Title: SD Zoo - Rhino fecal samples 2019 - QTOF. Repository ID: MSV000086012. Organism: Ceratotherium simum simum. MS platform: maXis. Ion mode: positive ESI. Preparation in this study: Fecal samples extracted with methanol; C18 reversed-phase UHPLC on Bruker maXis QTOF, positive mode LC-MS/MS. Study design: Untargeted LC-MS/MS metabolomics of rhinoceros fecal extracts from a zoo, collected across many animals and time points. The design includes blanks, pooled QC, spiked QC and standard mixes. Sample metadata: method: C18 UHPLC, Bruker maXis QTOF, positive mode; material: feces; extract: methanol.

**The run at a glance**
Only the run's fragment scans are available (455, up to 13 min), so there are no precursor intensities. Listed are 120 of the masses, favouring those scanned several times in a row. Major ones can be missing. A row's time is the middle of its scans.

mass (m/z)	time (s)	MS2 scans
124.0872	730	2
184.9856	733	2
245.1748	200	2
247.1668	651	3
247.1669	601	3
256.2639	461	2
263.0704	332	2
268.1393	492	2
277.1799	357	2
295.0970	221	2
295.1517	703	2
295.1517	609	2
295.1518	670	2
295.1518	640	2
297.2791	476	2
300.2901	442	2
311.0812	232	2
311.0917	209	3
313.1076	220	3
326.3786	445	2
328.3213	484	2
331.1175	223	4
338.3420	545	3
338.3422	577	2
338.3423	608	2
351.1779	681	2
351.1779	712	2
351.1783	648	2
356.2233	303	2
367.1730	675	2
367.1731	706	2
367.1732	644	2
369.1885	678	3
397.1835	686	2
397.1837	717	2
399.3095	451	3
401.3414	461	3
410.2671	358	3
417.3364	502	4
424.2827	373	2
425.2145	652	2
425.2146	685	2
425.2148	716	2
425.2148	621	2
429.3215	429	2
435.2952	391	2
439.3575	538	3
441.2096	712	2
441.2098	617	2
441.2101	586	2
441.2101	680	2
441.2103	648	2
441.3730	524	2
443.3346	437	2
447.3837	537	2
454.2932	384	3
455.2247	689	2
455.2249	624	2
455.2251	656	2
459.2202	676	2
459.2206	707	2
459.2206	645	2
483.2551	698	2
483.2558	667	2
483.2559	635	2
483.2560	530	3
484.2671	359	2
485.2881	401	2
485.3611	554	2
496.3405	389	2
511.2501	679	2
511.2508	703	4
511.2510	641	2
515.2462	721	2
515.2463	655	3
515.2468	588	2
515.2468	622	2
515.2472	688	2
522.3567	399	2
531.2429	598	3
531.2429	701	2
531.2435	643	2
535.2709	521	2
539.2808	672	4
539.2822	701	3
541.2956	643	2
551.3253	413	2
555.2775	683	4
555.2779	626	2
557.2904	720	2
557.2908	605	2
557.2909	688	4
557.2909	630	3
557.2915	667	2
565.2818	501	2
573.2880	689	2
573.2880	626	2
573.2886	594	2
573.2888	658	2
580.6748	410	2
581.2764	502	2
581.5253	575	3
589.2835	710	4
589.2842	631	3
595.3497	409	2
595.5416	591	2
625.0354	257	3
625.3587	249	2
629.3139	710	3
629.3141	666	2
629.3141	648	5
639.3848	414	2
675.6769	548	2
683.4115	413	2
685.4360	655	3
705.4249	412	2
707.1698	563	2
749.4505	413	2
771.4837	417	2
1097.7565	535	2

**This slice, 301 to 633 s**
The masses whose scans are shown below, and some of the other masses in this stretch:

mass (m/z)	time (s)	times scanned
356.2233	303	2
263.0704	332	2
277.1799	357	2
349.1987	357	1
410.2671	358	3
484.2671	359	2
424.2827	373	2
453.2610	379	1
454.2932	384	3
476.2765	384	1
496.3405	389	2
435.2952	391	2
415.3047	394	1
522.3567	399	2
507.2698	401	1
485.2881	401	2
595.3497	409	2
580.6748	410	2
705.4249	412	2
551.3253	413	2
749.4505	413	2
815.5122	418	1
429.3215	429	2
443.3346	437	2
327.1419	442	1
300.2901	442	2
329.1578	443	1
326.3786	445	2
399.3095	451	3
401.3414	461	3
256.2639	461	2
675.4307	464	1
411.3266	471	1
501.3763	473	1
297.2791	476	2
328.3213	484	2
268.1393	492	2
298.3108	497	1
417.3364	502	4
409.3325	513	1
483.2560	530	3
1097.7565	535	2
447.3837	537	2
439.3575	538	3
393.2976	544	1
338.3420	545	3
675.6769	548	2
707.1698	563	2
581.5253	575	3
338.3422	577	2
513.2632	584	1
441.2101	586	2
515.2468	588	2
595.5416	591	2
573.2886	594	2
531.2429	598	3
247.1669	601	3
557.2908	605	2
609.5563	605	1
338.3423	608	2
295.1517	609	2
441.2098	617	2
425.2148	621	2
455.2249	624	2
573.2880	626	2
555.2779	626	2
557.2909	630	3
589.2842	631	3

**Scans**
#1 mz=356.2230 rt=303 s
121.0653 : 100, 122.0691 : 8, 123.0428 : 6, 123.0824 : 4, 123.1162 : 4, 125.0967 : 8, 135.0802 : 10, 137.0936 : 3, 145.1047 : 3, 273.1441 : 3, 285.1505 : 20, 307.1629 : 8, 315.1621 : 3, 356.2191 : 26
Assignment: Fragments with one fitting formula: 125.0967 C8H13O+.

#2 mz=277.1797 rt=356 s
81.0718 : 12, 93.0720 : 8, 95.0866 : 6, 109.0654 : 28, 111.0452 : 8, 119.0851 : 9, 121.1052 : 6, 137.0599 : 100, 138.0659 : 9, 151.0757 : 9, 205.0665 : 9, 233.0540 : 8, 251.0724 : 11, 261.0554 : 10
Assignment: C17H25O3+; most likely C17H24O3 as [M+H]+. No structure assigned. This scan alone may not settle the call.
Peak formulas, by exact mass: 95.0866 C7H11+; 109.0654 C7H9O+; 111.0452 C6H7O2+; 119.0851 C9H11+; 151.0757 C9H11O2+
Ranked candidates for C17H24O3 [M+H]+: 39% shogaol, CCCCCC=CC(=O)CCc1ccc(O)c(OC)c1; 61% not listed

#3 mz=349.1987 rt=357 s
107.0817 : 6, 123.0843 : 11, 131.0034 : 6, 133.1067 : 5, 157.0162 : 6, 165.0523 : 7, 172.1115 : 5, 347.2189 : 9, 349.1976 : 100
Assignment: Ion formula C18H30NaO5+; adduct and structure open. Another ion of the same compound would help confirm this.

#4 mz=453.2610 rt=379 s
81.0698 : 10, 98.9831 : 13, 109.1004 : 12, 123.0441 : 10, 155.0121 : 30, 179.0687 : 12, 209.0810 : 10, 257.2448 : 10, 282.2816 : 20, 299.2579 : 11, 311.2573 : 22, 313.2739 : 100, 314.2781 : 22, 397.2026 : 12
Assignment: Ion formula probably C21H42O8P+. Another ion of the same compound would help confirm this.
Peak formulas, by exact mass: 81.0698 C6H9+; 299.2579 C18H35O3+; 311.2573 C19H35O3+; 313.2739 C19H37O3+

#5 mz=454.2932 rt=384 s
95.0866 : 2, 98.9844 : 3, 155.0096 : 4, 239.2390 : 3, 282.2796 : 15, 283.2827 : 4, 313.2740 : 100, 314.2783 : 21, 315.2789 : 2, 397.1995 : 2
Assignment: Level 3: LPE 16:0 | C21H44NO7P | [M+H]+.
Peak formulas, by exact mass: 282.2796 C18H36NO+; 313.2740 C19H37O3+

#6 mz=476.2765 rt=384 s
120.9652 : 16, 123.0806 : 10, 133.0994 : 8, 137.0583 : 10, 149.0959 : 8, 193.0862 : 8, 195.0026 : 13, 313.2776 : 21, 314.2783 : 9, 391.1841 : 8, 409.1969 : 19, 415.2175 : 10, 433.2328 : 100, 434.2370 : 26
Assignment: Comes out with scan 5, and together they fit one molecule, C21H44NO7P, as [M+H]+ there and [M+Na]+ here. Tentatively the lipid LPE 16:0 (C21H44NO7P, [M+Na]+).
Peak formulas, by exact mass: 123.0806 C8H11O+; 149.0959 C10H13O+; 195.0026 C3H9NaO6P+; 433.2328 C19H39NaO7P+

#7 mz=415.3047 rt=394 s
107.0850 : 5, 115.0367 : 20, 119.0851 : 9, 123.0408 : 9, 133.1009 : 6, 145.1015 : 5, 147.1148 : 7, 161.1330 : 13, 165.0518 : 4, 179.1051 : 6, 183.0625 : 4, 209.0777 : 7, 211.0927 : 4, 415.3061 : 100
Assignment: Fragments with one fitting formula: 161.1330 C12H17+, 145.1015 C11H13+, 133.1009 C10H13+, 119.0851 C9H11+, 107.0850 C8H11+.

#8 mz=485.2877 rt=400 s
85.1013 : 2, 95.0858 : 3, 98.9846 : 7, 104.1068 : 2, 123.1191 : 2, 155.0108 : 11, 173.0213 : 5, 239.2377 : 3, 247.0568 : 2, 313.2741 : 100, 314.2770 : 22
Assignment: Lipid LPG 16:0 (C22H45O9P, [M+H]+), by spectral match.
Peak formulas, by exact mass: 155.0108 C3H8O5P+; 173.0213 C3H10O6P+; 239.2377 C16H31O+; 313.2741 C19H37O3+

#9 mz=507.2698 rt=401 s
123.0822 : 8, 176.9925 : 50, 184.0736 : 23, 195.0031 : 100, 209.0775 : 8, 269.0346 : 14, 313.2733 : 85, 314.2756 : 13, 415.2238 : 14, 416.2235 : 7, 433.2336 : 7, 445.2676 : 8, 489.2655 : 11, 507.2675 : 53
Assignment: Elutes with scan 8, and the two masses fit one molecule, C22H45O9P, as [M+H]+ there and [M+Na]+ here. Likely the lipid LPG 16:0 (C22H45O9P, [M+Na]+).
Peak formulas, by exact mass: 176.9925 C3H7NaO5P+; 195.0031 C3H9NaO6P+; 313.2733 C19H37O3+; 433.2336 C19H39NaO7P+; 507.2675 precursor

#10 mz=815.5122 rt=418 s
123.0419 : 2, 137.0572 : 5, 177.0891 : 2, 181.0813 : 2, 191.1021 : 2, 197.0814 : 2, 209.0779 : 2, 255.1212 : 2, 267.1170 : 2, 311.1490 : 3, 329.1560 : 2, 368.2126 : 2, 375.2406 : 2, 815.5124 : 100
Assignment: No annotation.

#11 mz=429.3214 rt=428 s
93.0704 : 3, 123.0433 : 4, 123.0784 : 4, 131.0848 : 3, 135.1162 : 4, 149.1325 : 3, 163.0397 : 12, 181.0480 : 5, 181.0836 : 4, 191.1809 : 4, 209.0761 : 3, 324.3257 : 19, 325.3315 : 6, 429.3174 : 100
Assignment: Fragments with one fitting formula: 149.1325 C11H17+, 93.0704 C7H9+.

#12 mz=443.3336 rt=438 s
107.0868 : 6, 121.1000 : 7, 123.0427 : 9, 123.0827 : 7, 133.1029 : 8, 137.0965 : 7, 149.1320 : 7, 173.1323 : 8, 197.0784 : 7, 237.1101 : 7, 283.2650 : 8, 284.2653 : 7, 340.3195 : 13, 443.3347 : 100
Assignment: Fragments with one fitting formula: 173.1323 C13H17+, 149.1320 C11H17+, 137.0965 C9H13O+.

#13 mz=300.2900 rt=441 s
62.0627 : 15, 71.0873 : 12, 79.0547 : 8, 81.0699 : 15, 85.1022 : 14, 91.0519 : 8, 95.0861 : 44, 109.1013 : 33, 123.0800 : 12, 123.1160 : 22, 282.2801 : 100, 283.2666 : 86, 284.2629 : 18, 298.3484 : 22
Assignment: [M+H]+ of C18H37NO2; probably Palmitoylethanolamide, CCCCCCCCCCCCCCCC(=O)NCCO or a near isomer. This scan alone may not settle the call.
Peak formulas, by exact mass: 79.0547 C6H7+; 81.0699 C6H9+; 85.1022 C6H13+; 95.0861 C7H11+; 109.1013 C8H13+; 123.0800 C8H11O+; 282.2801 C18H36NO+

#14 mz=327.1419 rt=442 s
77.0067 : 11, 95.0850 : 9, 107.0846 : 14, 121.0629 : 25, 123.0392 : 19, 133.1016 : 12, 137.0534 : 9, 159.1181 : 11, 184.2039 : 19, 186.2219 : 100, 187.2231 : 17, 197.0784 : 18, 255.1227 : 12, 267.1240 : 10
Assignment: Ion formula probably C14H24NaO7+. This spectrum alone may not be enough to confirm it.

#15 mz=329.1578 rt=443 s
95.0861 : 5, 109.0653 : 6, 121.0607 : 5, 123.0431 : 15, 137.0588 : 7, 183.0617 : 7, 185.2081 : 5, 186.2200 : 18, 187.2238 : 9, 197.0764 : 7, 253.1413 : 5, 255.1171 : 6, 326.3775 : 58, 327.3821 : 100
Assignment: Fragments with one fitting formula: 109.0653 C7H9O+, 95.0861 C7H11+.

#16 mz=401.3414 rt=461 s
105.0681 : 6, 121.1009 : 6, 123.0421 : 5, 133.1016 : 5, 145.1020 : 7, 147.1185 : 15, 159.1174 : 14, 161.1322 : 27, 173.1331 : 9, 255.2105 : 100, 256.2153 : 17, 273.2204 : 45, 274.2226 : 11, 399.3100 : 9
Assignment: C27H45O2+; most likely C27H44O2 as [M+H]+. No structure assigned.
Peak formulas, by exact mass: 121.1009 C9H13+; 133.1016 C10H13+; 145.1020 C11H13+; 159.1174 C12H15+; 161.1322 C12H17+; 173.1331 C13H17+; 255.2105 C19H27+
Ranked candidates: 28% C=C(C)CCC1OC2CC3C4CCC5CC(O)CCC5(C)C4CCC3(C)C2C1C as [M+H]+; 6% CC(CO)CCC1OC2CC3C4CCC5CC(O)CCC5(C)C4CCC3(C)C2C1C as [M+H-H2O]+; 5% CC(CO)CCC1OC2CC3C4CC=C5CCCCC5(C)C4CCC3(C)C2C1C as [M+H]+; 4% Sapogenins, CC1CCC2(OC1)OC1CC3C4CCC5CCCCC5(C)C4CCC3(C)C1C2C as [M+H]+; 57% not listed

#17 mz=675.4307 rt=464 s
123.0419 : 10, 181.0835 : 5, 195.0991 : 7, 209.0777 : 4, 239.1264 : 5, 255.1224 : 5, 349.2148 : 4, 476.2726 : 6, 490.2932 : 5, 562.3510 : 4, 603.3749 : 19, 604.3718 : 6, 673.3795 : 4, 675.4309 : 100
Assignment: C34H60N4NaO8+; most likely C34H60N4O8 as [M+Na]+. No structure assigned. This scan alone may not settle the call.
Peak formulas, by exact mass: 349.2148 C22H30NaO2+; 476.2726 C23H39N3NaO6+; 490.2932 C26H40N3O6+; 675.4309 precursor
Ranked candidates for C34H60N4O8 [M+Na]+: 5% CC(C)CC1NC(=O)C(C(C)C)NC(=O)C(C(C)C)OC(=O)C(CC(C)C)N(C)C(=O)C(C(C)C)NC(=O)C(CC(C)C)OC1=O; 4% Sporidesmolide II, CCC(C)C1N=C(O)C(C(C)C)OC(=O)C(CC(C)C)N(C)C(=O)C(C(C)C)N=C(O)C(C(C)C)OC(=O)C(CC(C)C)N=C1O; 3% CC(C)CC1C(=O)OC(C(C)C)C(=O)NC(C(C)C)C(=O)N(C)C(CC(C)C)C(=O)OC(C(C)C)C(=O)NC(C(C)C)C(=O)N1C (in silico); 88% not listed

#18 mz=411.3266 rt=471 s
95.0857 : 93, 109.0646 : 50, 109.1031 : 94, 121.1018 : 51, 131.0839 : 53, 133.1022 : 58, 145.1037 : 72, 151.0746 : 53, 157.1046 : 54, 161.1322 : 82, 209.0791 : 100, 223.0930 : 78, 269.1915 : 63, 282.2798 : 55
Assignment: Ion formula probably C28H43O2+. Some main peaks are unassigned, so the spectrum may be mixed.

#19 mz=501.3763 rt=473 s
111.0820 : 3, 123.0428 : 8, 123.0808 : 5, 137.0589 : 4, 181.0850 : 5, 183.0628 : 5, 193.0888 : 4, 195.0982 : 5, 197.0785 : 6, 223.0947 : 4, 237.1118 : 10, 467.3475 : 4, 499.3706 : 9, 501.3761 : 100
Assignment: Fragments with one fitting formula: 123.0808 C8H11O+.

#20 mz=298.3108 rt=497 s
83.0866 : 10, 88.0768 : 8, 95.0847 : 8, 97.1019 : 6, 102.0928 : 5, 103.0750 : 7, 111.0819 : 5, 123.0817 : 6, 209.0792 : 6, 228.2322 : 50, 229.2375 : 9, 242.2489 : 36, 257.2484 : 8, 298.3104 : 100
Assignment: Candidate ion formulas, none certain: C19H40NO+ 0.42. Precursor loses C4H8 to 242.2489. Fragments with one fitting formula: 97.1019 C7H13+.

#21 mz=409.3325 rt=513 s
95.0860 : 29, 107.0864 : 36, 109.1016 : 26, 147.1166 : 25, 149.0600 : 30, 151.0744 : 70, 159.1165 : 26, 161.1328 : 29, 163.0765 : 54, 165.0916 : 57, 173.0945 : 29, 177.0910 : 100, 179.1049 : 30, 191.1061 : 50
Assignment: Fragments with one fitting formula: 161.1328 C12H17+, 159.1165 C12H15+, 147.1166 C11H15+, 109.1016 C8H13+, 107.0864 C8H11+, 95.0860 C7H11+.

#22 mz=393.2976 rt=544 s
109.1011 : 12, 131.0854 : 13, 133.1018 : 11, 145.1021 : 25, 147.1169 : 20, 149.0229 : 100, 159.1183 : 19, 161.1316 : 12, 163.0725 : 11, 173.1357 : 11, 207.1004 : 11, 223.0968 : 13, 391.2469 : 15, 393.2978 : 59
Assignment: Ion formula C22H42NaO4+; adduct and structure open. This scan alone may not settle the call.

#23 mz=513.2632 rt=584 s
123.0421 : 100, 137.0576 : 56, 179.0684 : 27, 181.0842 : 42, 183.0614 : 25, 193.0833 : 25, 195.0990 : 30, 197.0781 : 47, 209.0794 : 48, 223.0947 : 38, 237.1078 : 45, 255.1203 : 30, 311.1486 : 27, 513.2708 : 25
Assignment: Unknown.

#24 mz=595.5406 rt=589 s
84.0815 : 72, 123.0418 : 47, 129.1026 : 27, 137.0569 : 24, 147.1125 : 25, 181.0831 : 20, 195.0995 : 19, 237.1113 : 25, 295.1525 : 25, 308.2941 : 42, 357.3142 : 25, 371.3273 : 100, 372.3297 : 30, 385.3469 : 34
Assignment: Ion formula probably C36H71N2O4+. This scan alone may not settle the call.

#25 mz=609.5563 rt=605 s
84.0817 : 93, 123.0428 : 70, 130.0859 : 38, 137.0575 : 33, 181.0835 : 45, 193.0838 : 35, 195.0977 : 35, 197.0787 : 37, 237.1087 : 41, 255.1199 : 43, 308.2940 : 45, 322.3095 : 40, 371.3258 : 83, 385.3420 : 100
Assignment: Candidate ion formulas, none certain: C37H73N2O4+ 0.31. Fragments with one fitting formula: 84.0817 C5H10N+. Possible markers: 84.0817 (lysine or pipecolate immonium).

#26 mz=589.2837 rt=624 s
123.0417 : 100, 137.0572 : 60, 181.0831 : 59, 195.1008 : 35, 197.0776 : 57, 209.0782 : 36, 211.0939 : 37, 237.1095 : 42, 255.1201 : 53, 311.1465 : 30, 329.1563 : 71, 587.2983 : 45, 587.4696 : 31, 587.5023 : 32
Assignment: No confident match or formula.

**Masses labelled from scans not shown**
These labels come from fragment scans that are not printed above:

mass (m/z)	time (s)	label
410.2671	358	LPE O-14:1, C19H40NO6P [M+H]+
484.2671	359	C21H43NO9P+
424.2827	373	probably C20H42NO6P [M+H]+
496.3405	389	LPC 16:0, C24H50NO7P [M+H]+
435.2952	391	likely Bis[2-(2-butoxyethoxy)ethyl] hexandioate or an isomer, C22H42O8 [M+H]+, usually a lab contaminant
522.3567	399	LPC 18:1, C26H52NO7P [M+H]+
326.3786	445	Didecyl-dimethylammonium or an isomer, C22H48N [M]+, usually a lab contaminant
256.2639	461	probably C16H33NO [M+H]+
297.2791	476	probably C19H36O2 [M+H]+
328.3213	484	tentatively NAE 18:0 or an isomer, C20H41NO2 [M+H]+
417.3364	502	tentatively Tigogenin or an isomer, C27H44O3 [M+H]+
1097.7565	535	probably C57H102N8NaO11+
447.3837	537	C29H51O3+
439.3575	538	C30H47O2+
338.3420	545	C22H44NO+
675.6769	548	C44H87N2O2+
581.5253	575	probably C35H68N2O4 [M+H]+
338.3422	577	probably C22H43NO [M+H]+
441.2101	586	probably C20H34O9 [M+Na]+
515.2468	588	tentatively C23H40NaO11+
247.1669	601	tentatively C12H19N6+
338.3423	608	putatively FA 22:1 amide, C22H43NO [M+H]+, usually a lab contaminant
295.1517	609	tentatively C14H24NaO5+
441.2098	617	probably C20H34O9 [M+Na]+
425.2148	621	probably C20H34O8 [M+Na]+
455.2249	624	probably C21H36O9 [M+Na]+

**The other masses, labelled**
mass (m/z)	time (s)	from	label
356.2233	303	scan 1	unlabelled
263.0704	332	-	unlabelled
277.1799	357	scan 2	probably C17H24O3 [M+H]+
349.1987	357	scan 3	probably C18H30NaO5+
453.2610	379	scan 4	tentatively C21H42O8P+
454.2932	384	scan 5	LPE 16:0, C21H44NO7P [M+H]+
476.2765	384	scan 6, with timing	probably [M+Na]+ of the molecule that gives 454.2932 (LPE 16:0)
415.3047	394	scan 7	unlabelled
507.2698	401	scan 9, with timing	probably [M+Na]+ of the molecule that gives 485.2881 (putatively LPG 16:0)
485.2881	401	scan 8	putatively LPG 16:0, C22H45O9P [M+H]+
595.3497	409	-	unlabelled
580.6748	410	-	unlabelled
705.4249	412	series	probably a PEG-type polymer or detergent, one of a series 44.026 Da apart in neutral mass
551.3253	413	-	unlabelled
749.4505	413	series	probably a PEG-type polymer or detergent, one of a series 44.026 Da apart in neutral mass
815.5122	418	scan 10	unlabelled
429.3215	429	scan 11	unlabelled
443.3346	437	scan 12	unlabelled
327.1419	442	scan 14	tentatively C14H24NaO7+
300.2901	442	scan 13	likely Palmitoylethanolamide or an isomer, C18H37NO2 [M+H]+
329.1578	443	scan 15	unlabelled
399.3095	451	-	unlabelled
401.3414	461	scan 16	probably C27H44O2 [M+H]+
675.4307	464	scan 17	probably C34H60N4O8 [M+Na]+
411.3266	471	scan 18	tentatively C28H43O2+ (the spectrum may be mixed)
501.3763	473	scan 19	unlabelled
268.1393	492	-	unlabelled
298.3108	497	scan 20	unlabelled
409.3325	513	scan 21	unlabelled
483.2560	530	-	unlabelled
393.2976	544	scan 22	probably C22H42NaO4+
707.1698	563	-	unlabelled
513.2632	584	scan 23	unlabelled
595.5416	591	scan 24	tentatively C36H71N2O4+
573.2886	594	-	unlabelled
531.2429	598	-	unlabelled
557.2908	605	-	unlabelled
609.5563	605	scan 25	unlabelled
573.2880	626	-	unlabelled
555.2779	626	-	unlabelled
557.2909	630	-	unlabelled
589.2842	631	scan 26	unlabelled

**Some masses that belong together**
- At 384 s, 2 masses probably come from one molecule, LPE 16:0 (C21H44NO7P): 454.2932 [M+H]+ and 476.2765 [M+Na]+.
- At 401 s, 2 masses probably come from one molecule, putatively LPG 16:0 (C22H45O9P): 485.2881 [M+H]+ and 507.2698 [M+Na]+.